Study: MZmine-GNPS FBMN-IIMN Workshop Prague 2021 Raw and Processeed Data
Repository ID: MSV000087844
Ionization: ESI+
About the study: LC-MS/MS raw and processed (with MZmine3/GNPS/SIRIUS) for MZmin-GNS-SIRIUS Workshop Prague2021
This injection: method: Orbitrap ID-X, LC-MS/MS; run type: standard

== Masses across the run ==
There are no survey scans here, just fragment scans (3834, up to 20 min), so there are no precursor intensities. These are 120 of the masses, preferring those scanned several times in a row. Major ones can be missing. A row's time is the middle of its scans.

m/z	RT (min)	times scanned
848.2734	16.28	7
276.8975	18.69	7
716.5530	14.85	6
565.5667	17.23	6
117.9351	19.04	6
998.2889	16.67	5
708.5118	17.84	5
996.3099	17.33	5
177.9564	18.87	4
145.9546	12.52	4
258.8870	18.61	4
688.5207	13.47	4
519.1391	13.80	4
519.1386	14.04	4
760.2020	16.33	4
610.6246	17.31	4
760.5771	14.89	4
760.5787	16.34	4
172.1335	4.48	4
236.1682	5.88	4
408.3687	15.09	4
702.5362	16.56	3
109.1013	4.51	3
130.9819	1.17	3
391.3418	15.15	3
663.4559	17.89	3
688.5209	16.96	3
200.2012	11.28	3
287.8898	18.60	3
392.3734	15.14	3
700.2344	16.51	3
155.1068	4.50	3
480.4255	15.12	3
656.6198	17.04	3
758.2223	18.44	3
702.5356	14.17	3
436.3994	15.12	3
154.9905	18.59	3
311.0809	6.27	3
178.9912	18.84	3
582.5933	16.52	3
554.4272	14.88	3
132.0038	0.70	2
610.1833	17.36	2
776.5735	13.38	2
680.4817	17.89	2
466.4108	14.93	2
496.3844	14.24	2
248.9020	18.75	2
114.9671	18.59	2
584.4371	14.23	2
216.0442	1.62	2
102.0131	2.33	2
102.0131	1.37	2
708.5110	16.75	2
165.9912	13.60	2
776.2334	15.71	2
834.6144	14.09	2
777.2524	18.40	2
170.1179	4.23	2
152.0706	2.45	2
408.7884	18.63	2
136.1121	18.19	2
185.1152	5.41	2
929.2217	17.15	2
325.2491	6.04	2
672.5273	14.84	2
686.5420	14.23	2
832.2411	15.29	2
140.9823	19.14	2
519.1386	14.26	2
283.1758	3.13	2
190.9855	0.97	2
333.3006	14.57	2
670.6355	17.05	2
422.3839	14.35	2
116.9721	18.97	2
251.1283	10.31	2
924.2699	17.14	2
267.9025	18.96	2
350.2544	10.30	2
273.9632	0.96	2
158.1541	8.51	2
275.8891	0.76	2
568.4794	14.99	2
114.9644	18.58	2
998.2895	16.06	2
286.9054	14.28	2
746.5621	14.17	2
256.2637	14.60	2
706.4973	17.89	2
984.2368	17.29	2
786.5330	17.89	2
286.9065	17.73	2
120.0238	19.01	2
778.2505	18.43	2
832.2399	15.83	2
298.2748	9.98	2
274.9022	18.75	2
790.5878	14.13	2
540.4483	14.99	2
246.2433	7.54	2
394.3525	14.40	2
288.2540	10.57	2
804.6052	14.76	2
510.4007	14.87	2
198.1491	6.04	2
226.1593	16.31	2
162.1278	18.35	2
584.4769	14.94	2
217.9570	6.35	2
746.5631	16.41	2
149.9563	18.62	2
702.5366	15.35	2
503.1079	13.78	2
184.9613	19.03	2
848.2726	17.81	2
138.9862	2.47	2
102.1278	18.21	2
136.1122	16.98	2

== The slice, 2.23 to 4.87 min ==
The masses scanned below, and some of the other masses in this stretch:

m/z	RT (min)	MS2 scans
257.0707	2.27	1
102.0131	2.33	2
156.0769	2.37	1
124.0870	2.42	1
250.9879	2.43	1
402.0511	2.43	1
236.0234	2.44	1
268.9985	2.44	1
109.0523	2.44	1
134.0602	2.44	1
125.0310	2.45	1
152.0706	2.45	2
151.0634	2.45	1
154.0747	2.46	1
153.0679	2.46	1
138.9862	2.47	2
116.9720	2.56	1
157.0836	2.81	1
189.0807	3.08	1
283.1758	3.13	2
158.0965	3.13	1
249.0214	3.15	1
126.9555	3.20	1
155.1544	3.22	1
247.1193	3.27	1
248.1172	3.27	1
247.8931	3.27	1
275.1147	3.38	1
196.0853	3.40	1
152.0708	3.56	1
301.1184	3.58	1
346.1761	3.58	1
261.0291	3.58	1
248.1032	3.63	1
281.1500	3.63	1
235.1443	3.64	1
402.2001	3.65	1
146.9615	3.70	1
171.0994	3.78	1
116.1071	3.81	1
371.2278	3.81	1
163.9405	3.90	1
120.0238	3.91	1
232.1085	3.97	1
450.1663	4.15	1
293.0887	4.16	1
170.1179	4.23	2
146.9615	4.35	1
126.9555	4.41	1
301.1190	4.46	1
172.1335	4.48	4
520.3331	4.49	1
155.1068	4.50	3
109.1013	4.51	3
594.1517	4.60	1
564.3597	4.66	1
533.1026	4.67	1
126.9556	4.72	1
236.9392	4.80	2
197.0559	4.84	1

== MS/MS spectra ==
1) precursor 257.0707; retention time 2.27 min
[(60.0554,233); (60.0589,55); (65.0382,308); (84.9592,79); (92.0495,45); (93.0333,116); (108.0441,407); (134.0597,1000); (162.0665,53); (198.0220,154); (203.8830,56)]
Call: Tentatively N-[4-(diaminomethylideneamino)sulfonylphenyl]acetamide, CC(=O)Nc1ccc(S(=O)(=O)N=C(N)N)cc1 (C9H12N4O3S, [M+H]+). Confidence 0.56. Class: Benzene and substituted derivatives.
Ranked candidates for C9H12N4O3S [M+H]+:
  N-[4-(diaminomethylideneamino)sulfonylphenyl]acetamide, CC(=O)Nc1ccc(S(=O)(=O)N=C(N)N)cc1, p=0.56
  not listed, p=0.44
Peak formulas, by exact mass:
  65.0382 = C5H5+
  92.0495 = C6H6N+
  93.0333 = C6H5O+
  108.0441 = C6H6NO+
  134.0597 = C8H8NO+
  162.0665 = C8H8N3O+ (CH5NO2S lost)
  198.0220 = C8H8NO3S+ (CH5N3 lost)

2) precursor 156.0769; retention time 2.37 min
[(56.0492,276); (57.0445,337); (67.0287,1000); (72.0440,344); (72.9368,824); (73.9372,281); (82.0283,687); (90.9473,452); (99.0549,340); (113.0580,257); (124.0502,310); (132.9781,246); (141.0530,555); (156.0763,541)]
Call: Likely formula C6H9N3O2 ([M+H]+, ion C6H10N3O2+). Confidence 0.90.
Ranked candidates for C6H9N3O2 [M+H]+:
  4-Amino-2,6-dimethoxypyrimidine, COc1cc(N)nc(OC)n1, p=0.26
  4-amino-6-methoxy-1-methylpyrimidin-2-one, COc1cc(N)nc(=O)n1C, p=0.07
  6-amino-2-methoxy-3-methylpyrimidin-4-one, COc1nc(N)cc(=O)n1C, p=0.05
  not listed, p=0.62
Peak formulas, by exact mass:
  56.0492 = C3H6N+
  57.0445 = C2H5N2+ (C4H5NO2 lost)
  67.0287 = C3H3N2+ (C3H7NO2 lost)
  72.0440 = C3H6NO+ (C3H4N2O lost)
  82.0283 = C4H4NO+ (C2H6N2O lost)
  99.0549 = C4H7N2O+ (C2H3NO lost)
  124.0502 = C5H6N3O+ (CH4O lost)
  141.0530 = C5H7N3O2+•
  156.0763 = C6H10N3O2+ precursor

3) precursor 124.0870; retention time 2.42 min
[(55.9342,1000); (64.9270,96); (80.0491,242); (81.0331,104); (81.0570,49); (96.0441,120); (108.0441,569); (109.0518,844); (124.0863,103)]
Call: Ion formula probably C6H10N3+. The call may need more than this one scan. Some main peaks are unassigned, so the spectrum may be mixed.

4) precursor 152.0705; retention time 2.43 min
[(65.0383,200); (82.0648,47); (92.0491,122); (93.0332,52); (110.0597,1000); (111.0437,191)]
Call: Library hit: Acetaminophen; C8H9NO2; [M+H]+; CC(=O)Nc1ccc(O)cc1. The spectrum does not separate it from 2-Acetamidophenol (CC(=O)Nc1ccccc1O).
Peak formulas, by exact mass:
  65.0383 = C5H5+ (C3H5NO2 lost)
  82.0648 = C5H8N+ (C3H2O2 lost)
  92.0491 = C6H6N+ (C2H4O2 lost)
  93.0332 = C6H5O+ (C2H5NO lost)
  110.0597 = C6H8NO+ (C2H2O lost)
  111.0437 = C6H7O2+ (C2H3N lost)

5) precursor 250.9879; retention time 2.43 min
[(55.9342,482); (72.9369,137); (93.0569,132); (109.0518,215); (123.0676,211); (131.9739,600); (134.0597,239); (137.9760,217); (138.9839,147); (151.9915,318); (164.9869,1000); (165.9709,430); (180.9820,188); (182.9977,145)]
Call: Probably not a sample metabolite as such: iron adduct ion, FeC9H9NO4+. Confidence 0.89.

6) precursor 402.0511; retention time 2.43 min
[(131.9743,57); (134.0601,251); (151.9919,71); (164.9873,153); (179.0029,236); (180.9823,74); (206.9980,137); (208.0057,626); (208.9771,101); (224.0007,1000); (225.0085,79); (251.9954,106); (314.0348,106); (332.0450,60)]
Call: Not annotated.

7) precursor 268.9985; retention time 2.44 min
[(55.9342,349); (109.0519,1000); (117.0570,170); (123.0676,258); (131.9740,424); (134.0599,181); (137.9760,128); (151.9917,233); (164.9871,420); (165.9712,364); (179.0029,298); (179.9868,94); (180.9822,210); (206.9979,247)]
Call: Probably not a sample metabolite as such: iron adduct ion, FeC9H11NO5+. Confidence 0.87.

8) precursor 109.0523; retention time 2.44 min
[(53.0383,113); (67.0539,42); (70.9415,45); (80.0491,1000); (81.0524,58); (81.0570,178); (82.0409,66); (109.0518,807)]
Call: Losses from the precursor: CO to 81.0570.

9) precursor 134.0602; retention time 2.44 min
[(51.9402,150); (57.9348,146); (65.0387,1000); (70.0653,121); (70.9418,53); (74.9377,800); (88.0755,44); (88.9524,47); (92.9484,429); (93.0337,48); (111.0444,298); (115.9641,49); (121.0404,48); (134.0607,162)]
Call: Tentatively Acetaminophen, CC(=O)Nc1ccc(O)cc1 or a related isomer (C8H9NO2, [M+H-H2O]+). Some main peaks are unassigned, so the spectrum may be mixed.

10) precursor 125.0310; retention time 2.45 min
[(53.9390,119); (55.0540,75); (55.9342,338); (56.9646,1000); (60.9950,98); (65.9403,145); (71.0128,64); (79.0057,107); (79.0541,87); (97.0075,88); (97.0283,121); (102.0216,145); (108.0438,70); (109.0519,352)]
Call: Unknown.

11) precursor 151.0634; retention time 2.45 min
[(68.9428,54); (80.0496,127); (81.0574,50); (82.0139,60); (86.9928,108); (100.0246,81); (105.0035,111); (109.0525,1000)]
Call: Losses from the precursor: C2H2O to 109.0525.

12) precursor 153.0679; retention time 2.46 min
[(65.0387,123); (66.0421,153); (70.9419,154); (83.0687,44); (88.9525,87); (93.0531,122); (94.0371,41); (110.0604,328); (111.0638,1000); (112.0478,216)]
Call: No annotation.

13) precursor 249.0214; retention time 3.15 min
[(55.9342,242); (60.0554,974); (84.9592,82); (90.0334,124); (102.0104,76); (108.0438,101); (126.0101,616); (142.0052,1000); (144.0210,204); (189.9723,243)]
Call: Likely formula C7H9ClN4O2S ([M+H]+, ion C7H10ClN4O2S+). Confidence 0.99.
Ranked candidates for C7H9ClN4O2S [M+H]+:
  N=C(N)NS(=O)(=O)c1ccc(N)c(Cl)c1 (in silico), p=0.21
  not listed, p=0.79
Peak formulas, by exact mass:
  90.0334 = C6H4N+
  102.0104 = C4H5ClN+
  108.0438 = C6H6NO+
  126.0101 = C6H5ClN+
  142.0052 = C6H5ClNO+
  144.0210 = C6H7ClNO+
  189.9723 = C6H5ClNO2S+ (CH5N3 lost)

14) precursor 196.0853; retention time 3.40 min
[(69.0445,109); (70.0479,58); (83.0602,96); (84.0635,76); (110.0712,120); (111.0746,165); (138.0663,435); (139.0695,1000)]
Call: No confident match or formula.

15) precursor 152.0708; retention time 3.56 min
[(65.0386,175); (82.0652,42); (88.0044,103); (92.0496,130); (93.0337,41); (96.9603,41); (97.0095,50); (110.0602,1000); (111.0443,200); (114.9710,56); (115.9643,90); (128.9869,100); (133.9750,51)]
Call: [M+H]+ of C8H9NO2; probably Acetaminophen, CC(=O)Nc1ccc(O)cc1 or a near isomer. Confidence 0.85. Class: Phenols.
Ranked candidates for C8H9NO2 [M+H]+:
  Acetaminophen, CC(=O)Nc1ccc(O)cc1, p=0.46
  not listed, p=0.54
Peak formulas, by exact mass:
  65.0386 = C5H5+ (C3H5NO2 lost)
  82.0652 = C5H8N+ (C3H2O2 lost)
  92.0496 = C6H6N+ (C2H4O2 lost)
  93.0337 = C6H5O+ (C2H5NO lost)
  110.0602 = C6H8NO+ (C2H2O lost)
  111.0443 = C6H7O2+ (C2H3N lost)

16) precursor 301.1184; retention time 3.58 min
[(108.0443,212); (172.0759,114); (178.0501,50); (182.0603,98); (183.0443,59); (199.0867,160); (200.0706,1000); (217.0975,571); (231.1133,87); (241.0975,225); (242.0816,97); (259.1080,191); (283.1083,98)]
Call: Likely formula C16H16N2O4 ([M+H]+, ion C16H17N2O4+). Confidence 0.96.
Ranked candidates for C16H16N2O4 [M+H]+:
  CC(=O)Nc1ccc(O)c(-c2cc(NC(C)=O)ccc2O)c1, p=0.50
  CC(=O)Nc1cc(-c2ccc(O)c(NC(C)=O)c2)ccc1O, p=0.10
  CC(=O)c1ccc(O)c(-c2cc(C(C)=O)c(N)c(N)c2O)c1, p=0.04
  not listed, p=0.36
Peak formulas, by exact mass:
  108.0443 = C6H6NO+
  172.0759 = C11H10NO+
  178.0501 = C9H8NO3+
  182.0603 = C12H8NO+
  183.0443 = C12H7O2+
  199.0867 = C12H11N2O+
  200.0706 = C12H10NO2+
  217.0975 = C12H13N2O2+ (C4H4O2 lost)
  231.1133 = C13H15N2O2+ (C3H2O2 lost)
  241.0975 = C14H13N2O2+ (C2H4O2 lost)
  242.0816 = C14H12NO3+ (C2H5NO lost)
  259.1080 = C14H15N2O3+ (C2H2O lost)
  283.1083 = C16H15N2O3+ (H2O lost)

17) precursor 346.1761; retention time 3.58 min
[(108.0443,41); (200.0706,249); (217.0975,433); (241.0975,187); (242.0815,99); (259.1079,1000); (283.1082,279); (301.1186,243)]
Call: Ion formula probably C18H24N3O4+. Confidence 0.79.
Peak formulas, by exact mass:
  108.0443 = C6H6NO+
  200.0706 = C12H10NO2+
  217.0975 = C12H13N2O2+
  241.0975 = C14H13N2O2+
  242.0815 = C14H12NO3+
  259.1079 = C14H15N2O3+ (C4H9NO lost)
  283.1082 = C16H15N2O3+
  301.1186 = C16H17N2O4+ (C2H7N lost)

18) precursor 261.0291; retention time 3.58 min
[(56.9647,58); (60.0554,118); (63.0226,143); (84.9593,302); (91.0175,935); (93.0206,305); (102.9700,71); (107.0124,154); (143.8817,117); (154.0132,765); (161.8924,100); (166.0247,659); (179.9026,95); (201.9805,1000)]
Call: Ranked ion formulas (unconfirmed): C10H8F3N2OS+, score 0.68. The first would be C10H7F3N2OS as [M+H]+. Assuming C10H8F3N2OS+: fragment formulas: 154.0132 C4H6F2NOS+, 63.0226 C5H3+.

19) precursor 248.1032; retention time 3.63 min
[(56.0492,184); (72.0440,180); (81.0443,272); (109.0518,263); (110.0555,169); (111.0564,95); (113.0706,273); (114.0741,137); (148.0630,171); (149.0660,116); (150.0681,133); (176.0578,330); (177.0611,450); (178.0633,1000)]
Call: Likely formula C12H13N3O3 ([M+H]+, ion C12H14N3O3+). This scan alone may not settle the call. Confidence 0.88.
Peak formulas, by exact mass:
  56.0492 = C3H6N+
  72.0440 = C3H6NO+
  81.0443 = C4H5N2+
  109.0518 = C6H7NO+•
  113.0706 = C5H9N2O+
  148.0630 = C8H8N2O+•
  150.0681 = C9H10O2+•
  176.0578 = C9H8N2O2+•

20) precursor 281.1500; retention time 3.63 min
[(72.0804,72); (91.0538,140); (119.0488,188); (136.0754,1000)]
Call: [M+H]+ of Tyrosyl-Valine (C14H20N2O4); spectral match. CC(C)C(NC(=O)C(N)Cc1ccc(O)cc1)C(=O)O A positional isomer or stereoisomer could give the same spectrum.
Peak formulas, by exact mass:
  72.0804 = C4H10N+ valine immonium
  91.0538 = C7H7+ benzyl/tropylium
  119.0488 = C8H7O+
  136.0754 = C8H10NO+ tyrosine immonium

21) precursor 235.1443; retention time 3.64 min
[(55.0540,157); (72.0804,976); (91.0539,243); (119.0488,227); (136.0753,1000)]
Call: Tentatively 2-amino-3-(4-hydroxyphenyl)-1-pyrrolidin-1-ylpropan-1-one, NC(Cc1ccc(O)cc1)C(=O)N1CCCC1 (C13H18N2O2, [M+H]+). Confidence 0.50.
Ranked candidates for C13H18N2O2 [M+H]+:
  2-amino-3-(4-hydroxyphenyl)-1-pyrrolidin-1-ylpropan-1-one, NC(Cc1ccc(O)cc1)C(=O)N1CCCC1, p=0.50
  not listed, p=0.50
Peak formulas, by exact mass:
  55.0540 = C4H7+
  72.0804 = C4H10N+
  91.0539 = C7H7+
  119.0488 = C8H7O+
  136.0753 = C8H10NO+ (C5H9NO lost)

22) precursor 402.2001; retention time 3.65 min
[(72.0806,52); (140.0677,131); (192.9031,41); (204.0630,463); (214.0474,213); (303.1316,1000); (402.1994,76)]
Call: Tentatively Val-tyr-val, CC(C)C(N)C(=O)NC(Cc1ccc(O)cc1)C(=O)NC(C(=O)O)C(C)C or a related isomer (C19H29N3O5, [M+Na]+). Confidence 0.60.
Peak formulas, by exact mass:
  72.0806 = C4H10N+
  140.0677 = C5H11NNaO2+
  204.0630 = C9H11NNaO3+
  214.0474 = C10H9NNaO3+
  402.1994 = C19H29N3NaO5+ precursor

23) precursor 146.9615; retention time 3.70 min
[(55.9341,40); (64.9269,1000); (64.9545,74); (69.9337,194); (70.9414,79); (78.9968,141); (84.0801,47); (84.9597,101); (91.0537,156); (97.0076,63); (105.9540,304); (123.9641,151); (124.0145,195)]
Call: Likely inorganic or metal-containing ion. Confidence 0.80.

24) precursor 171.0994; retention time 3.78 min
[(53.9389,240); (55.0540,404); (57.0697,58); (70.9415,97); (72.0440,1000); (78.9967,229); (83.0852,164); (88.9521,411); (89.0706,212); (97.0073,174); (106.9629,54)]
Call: No confident match or formula.

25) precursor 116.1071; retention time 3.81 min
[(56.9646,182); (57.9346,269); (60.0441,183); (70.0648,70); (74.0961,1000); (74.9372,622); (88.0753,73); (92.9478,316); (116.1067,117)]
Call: Ion formula C6H14NO+; adduct and structure open. Some main peaks are unassigned, so the spectrum may be mixed.

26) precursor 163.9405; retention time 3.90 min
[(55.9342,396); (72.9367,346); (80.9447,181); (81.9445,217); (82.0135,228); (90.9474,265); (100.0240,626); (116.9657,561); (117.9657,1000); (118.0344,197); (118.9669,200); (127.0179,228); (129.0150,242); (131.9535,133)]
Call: Likely inorganic or metal-containing ion. Confidence 0.80.

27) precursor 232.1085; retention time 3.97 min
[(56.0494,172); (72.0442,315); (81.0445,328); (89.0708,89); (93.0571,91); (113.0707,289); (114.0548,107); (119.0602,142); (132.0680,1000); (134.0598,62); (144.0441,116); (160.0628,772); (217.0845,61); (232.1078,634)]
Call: Likely formula C12H13N3O2 ([M+H]+, ion C12H14N3O2+). Confidence 0.80.
Peak formulas, by exact mass:
  56.0494 = C3H6N+
  72.0442 = C3H6NO+
  81.0445 = C4H5N2+
  89.0708 = C3H9N2O+
  113.0707 = C5H9N2O+
  114.0548 = C5H8NO2+
  119.0602 = C7H7N2+
  132.0680 = C8H8N2+•
  134.0598 = C8H8NO+ (C4H6N2O lost)
  144.0441 = C9H6NO+ (C3H8N2O lost)
  160.0628 = C9H8N2O+•
  232.1078 = C12H14N3O2+ precursor

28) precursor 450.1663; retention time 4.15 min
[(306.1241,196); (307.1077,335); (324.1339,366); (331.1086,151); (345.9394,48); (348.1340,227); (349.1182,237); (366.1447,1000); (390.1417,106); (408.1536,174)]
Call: Likely formula C24H23N3O6 ([M+H]+, ion C24H24N3O6+). Confidence 0.91.
Ranked candidates for C24H23N3O6 [M+H]+:
  CC(=O)Nc1ccc(O)c(-c2cc(NC(C)=O)cc(-c3cc(NC(C)=O)ccc3O)c2O)c1, p=0.10
  not listed, p=0.90
Peak formulas, by exact mass:
  307.1077 = C18H15N2O3+
  324.1339 = C18H18N3O3+
  331.1086 = C20H15N2O3+
  348.1340 = C20H18N3O3+
  349.1182 = C20H17N2O4+
  366.1447 = C20H20N3O4+ (C4H4O2 lost)
  390.1417 = C22H20N3O4+ (C2H4O2 lost)
  408.1536 = C22H22N3O5+ (C2H2O lost)

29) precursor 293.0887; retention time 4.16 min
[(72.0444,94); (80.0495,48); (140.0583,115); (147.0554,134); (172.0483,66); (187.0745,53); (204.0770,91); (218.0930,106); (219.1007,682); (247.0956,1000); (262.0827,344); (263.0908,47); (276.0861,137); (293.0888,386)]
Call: Likely formula C12H12N4O5 ([M+H]+, ion C12H13N4O5+).

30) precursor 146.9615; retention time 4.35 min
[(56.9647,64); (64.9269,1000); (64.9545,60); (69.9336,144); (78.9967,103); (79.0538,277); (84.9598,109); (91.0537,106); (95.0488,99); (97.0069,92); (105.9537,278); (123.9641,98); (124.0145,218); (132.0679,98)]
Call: Not annotated.

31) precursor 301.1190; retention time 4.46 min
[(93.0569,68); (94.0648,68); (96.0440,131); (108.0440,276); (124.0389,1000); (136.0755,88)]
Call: Likely formula C16H16N2O4 ([M+H]+, ion C16H17N2O4+). Confidence 0.96. Class: Benzene and substituted derivatives.
Ranked candidates for C16H16N2O4 [M+H]+:
  N-[4-(5-acetamido-2-hydroxyphenoxy)phenyl]acetamide, CC(=O)Nc1ccc(Oc2cc(NC(C)=O)ccc2O)cc1, p=0.17
  N-[4-(4-acetamido-2-hydroxyphenoxy)phenyl]acetamide, CC(=O)Nc1ccc(Oc2ccc(NC(C)=O)cc2O)cc1, p=0.13
  CC(=O)Nc1ccc(Oc2ccc(NC(C)=O)c(O)c2)cc1 (in silico), p=0.03
  not listed, p=0.67
Peak formulas, by exact mass:
  94.0648 = C6H8N+
  96.0440 = C5H6NO+
  108.0440 = C6H6NO+
  124.0389 = C6H6NO2+
  136.0755 = C8H10NO+

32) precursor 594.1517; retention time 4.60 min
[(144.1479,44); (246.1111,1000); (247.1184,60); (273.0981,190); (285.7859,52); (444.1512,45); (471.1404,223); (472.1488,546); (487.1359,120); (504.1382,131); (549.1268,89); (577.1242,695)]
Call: Losses from the precursor: NH3 to 577.1242. Ranked ion formulas (unconfirmed): C32H24N3O9+, score 0.48.

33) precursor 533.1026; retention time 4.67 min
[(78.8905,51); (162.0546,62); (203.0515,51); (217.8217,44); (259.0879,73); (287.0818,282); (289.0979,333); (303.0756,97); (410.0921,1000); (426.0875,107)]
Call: Ranked ion formulas (unconfirmed): C21H22N2NaO13+, score 0.08.

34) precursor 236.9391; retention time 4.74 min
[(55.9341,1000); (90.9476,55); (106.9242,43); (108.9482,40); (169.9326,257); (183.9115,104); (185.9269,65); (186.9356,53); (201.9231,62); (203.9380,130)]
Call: Likely inorganic or metal-containing ion. Confidence 0.80.

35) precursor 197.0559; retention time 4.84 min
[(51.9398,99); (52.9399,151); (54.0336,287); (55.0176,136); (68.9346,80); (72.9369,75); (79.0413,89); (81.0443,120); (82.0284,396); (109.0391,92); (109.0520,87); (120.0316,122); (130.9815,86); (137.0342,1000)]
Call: Likely formula C8H8N2O4 ([M+H]+, ion C8H9N2O4+). Confidence 0.84.
Peak formulas, by exact mass:
  54.0336 = C3H4N+
  55.0176 = C3H3O+
  81.0443 = C4H5N2+
  82.0284 = C4H4NO+
  109.0391 = C5H5N2O+ (C3H4O3 lost)
  120.0316 = C6H4N2O+•
  137.0342 = C6H5N2O2+ (C2H4O2 lost)

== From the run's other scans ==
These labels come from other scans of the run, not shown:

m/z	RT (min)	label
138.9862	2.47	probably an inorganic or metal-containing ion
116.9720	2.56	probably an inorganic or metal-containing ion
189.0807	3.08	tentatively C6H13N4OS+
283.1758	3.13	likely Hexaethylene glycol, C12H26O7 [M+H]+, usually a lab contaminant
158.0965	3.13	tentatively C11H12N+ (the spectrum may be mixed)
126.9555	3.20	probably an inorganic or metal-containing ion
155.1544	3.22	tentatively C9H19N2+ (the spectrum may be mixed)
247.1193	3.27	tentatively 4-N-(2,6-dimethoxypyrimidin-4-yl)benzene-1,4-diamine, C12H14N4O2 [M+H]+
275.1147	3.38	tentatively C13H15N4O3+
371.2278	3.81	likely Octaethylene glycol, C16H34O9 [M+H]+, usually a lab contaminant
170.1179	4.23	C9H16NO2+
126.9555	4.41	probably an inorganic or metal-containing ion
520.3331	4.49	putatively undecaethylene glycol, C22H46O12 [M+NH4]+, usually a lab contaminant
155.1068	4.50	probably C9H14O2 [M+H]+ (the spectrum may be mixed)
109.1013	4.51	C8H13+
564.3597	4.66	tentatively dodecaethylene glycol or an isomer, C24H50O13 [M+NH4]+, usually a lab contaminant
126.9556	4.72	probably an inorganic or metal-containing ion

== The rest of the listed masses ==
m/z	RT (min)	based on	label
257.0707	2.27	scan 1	tentatively N-[4-(diaminomethylideneamino)sulfonylphenyl]acetamide, C9H12N4O3S [M+H]+
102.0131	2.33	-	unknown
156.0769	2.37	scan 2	probably C6H9N3O2 [M+H]+
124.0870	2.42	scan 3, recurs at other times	tentatively C6H10N3+ (the spectrum may be mixed) (perhaps background, or a peak's tail)
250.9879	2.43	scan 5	probably an iron adduct ion
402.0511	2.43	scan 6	unknown
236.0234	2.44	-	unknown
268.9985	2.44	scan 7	probably an iron adduct ion
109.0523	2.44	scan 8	unknown
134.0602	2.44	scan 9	tentatively Acetaminophen or an isomer, C8H9NO2 [M+H-H2O]+ (the spectrum may be mixed)
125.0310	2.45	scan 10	unknown
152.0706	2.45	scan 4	putatively Acetaminophen or an isomer, C8H9NO2 [M+H]+
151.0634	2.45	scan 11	unknown
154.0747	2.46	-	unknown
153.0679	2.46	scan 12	unknown
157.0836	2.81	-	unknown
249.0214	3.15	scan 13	probably C7H9ClN4O2S [M+H]+
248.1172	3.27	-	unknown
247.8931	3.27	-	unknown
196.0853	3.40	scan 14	unknown
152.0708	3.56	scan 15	likely Acetaminophen or an isomer, C8H9NO2 [M+H]+
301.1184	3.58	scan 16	probably C16H16N2O4 [M+H]+
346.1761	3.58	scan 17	tentatively C18H24N3O4+
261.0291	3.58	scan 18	unknown
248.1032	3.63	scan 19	probably C12H13N3O3 [M+H]+
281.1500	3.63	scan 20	putatively Tyrosyl-Valine, C14H20N2O4 [M+H]+
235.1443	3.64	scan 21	tentatively 2-amino-3-(4-hydroxyphenyl)-1-pyrrolidin-1-ylpropan-1-one, C13H18N2O2 [M+H]+
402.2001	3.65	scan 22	tentatively Val-tyr-val or an isomer, C19H29N3O5 [M+Na]+
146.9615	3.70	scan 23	probably an inorganic or metal-containing ion
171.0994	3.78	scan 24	unknown
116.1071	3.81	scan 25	probably C6H14NO+ (the spectrum may be mixed)
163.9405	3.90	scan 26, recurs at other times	probably an inorganic or metal-containing ion (perhaps background, or a peak's tail)
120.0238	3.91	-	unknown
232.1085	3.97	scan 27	probably C12H13N3O2 [M+H]+
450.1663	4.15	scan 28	probably C24H23N3O6 [M+H]+
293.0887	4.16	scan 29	probably C12H12N4O5 [M+H]+
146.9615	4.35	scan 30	unknown
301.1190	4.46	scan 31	probably C16H16N2O4 [M+H]+
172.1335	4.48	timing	probably [M+NH4]+ of the molecule that gives 155.1068 (C9H14O2)
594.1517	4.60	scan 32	unknown
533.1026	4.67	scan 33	unknown
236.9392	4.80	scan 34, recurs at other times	probably an inorganic or metal-containing ion (perhaps background, or a peak's tail)
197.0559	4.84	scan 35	probably C8H8N2O4 [M+H]+

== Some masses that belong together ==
- At 4.50 min, 2 masses probably come from one molecule, C9H14O2: 155.1068 [M+H]+ and 172.1335 [M+NH4]+.